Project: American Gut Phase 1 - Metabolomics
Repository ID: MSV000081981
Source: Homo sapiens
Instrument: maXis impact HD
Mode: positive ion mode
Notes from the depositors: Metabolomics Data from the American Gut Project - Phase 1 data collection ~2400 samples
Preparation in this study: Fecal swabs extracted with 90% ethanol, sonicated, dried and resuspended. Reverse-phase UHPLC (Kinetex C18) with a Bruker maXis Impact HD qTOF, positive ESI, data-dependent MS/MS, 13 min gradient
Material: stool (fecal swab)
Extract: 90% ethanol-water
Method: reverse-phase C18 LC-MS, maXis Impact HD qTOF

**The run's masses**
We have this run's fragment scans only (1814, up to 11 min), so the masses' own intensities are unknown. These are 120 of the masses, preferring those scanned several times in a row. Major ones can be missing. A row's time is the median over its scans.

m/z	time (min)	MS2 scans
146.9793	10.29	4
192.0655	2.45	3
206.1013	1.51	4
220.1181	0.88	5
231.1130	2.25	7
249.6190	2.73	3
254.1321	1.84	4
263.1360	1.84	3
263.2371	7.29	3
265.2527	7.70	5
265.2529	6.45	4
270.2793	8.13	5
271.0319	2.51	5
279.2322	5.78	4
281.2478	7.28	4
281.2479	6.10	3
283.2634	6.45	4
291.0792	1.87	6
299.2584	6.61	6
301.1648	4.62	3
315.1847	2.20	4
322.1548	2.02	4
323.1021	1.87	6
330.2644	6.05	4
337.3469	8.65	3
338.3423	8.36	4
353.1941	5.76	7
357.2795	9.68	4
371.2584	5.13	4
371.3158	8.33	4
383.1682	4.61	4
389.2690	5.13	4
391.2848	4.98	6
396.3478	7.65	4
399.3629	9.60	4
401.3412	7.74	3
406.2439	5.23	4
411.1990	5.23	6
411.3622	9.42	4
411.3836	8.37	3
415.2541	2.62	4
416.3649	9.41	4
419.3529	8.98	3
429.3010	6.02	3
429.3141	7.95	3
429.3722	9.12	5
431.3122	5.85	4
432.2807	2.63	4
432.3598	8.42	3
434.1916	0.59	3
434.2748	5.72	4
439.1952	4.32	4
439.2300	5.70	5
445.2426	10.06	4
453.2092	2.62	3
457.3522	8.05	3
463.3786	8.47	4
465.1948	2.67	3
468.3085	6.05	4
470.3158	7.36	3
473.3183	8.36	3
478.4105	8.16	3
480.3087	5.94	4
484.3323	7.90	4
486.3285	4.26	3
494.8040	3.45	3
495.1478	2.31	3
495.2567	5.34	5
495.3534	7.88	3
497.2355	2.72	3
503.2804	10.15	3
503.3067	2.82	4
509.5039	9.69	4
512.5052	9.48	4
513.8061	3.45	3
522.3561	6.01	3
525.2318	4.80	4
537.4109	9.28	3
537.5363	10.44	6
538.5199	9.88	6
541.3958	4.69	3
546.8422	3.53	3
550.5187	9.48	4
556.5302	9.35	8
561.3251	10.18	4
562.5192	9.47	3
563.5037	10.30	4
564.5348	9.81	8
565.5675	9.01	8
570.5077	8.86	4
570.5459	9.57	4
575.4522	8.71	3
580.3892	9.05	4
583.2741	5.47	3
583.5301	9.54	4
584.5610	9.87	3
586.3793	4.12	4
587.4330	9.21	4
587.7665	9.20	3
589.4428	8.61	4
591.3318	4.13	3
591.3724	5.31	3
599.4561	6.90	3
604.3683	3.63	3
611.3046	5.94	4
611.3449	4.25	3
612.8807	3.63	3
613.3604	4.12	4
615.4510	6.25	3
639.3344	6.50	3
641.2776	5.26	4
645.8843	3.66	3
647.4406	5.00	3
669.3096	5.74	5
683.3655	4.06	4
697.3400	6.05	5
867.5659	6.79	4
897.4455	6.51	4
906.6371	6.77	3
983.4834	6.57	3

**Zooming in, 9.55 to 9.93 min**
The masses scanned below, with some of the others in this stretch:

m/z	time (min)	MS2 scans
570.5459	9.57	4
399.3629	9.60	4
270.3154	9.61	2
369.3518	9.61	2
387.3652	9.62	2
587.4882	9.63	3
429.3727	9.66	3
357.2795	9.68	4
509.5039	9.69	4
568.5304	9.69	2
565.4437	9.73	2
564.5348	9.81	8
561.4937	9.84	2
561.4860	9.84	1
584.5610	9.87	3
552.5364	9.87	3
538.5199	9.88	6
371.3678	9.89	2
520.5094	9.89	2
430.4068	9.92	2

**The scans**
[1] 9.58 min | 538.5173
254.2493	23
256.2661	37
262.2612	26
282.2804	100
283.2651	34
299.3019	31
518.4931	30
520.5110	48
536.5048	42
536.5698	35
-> No formula scored well. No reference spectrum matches.

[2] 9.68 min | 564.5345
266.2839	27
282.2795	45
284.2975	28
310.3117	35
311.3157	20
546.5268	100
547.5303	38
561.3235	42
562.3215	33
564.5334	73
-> Ion formula probably C36H70NO3+.

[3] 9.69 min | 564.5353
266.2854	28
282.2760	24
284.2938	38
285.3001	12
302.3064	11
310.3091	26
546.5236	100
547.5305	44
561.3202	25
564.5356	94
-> C36H70NO3+; most likely C36H69NO3 as [M+H]+. No structure assigned. This scan alone may not settle the call.
Peaks: 284.2938 = C18H38NO+; 310.3091 = C20H40NO+; 546.5236 = C36H68NO2+ loss of H2O; 564.5356 = precursor

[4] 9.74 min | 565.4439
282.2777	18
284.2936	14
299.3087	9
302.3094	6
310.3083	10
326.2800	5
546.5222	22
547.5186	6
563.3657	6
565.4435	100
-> Ion formula probably C32H62NaO6+. Another ion of the same compound would help confirm this.

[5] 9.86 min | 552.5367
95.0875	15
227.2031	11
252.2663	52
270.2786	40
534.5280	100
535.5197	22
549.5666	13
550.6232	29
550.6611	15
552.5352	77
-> Ion formula probably C35H70NO3+.

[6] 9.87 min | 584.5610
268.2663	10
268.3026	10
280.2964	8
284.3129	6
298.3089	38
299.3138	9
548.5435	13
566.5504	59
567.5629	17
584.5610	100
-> Ion formula probably C36H74NO4+. This scan alone may not settle the call.

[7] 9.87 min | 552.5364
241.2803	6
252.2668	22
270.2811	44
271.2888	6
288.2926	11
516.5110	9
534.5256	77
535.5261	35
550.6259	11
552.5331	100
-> Composition C35H70NO3+; not identified further. This scan alone may not settle the call.

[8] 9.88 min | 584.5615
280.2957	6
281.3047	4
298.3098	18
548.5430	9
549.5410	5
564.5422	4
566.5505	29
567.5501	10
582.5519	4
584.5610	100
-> Composition C36H74NO4+; not identified further. This scan alone may not settle the call.

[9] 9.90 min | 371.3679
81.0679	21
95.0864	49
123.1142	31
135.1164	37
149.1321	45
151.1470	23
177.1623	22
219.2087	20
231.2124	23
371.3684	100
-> Ion formula probably C27H47+.

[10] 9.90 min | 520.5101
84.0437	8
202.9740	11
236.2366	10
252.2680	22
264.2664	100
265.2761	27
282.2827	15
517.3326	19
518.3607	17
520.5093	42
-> Ion formula probably C34H66NO2+.

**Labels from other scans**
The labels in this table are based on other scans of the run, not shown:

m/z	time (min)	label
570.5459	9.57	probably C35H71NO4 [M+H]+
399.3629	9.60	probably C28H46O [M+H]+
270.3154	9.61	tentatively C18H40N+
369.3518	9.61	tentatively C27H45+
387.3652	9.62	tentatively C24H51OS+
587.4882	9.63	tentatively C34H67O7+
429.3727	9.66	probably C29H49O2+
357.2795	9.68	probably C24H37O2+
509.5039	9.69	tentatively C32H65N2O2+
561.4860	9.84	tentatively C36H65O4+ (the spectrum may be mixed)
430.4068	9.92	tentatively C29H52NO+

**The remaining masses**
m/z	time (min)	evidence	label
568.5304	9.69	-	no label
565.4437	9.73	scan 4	tentatively C32H62NaO6+
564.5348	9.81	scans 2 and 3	probably C36H69NO3 [M+H]+
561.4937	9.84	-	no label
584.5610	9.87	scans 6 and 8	tentatively C36H74NO4+
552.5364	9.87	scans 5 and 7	tentatively C35H70NO3+
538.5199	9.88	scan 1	no label
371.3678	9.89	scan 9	tentatively C27H47+
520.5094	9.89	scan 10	tentatively C34H66NO2+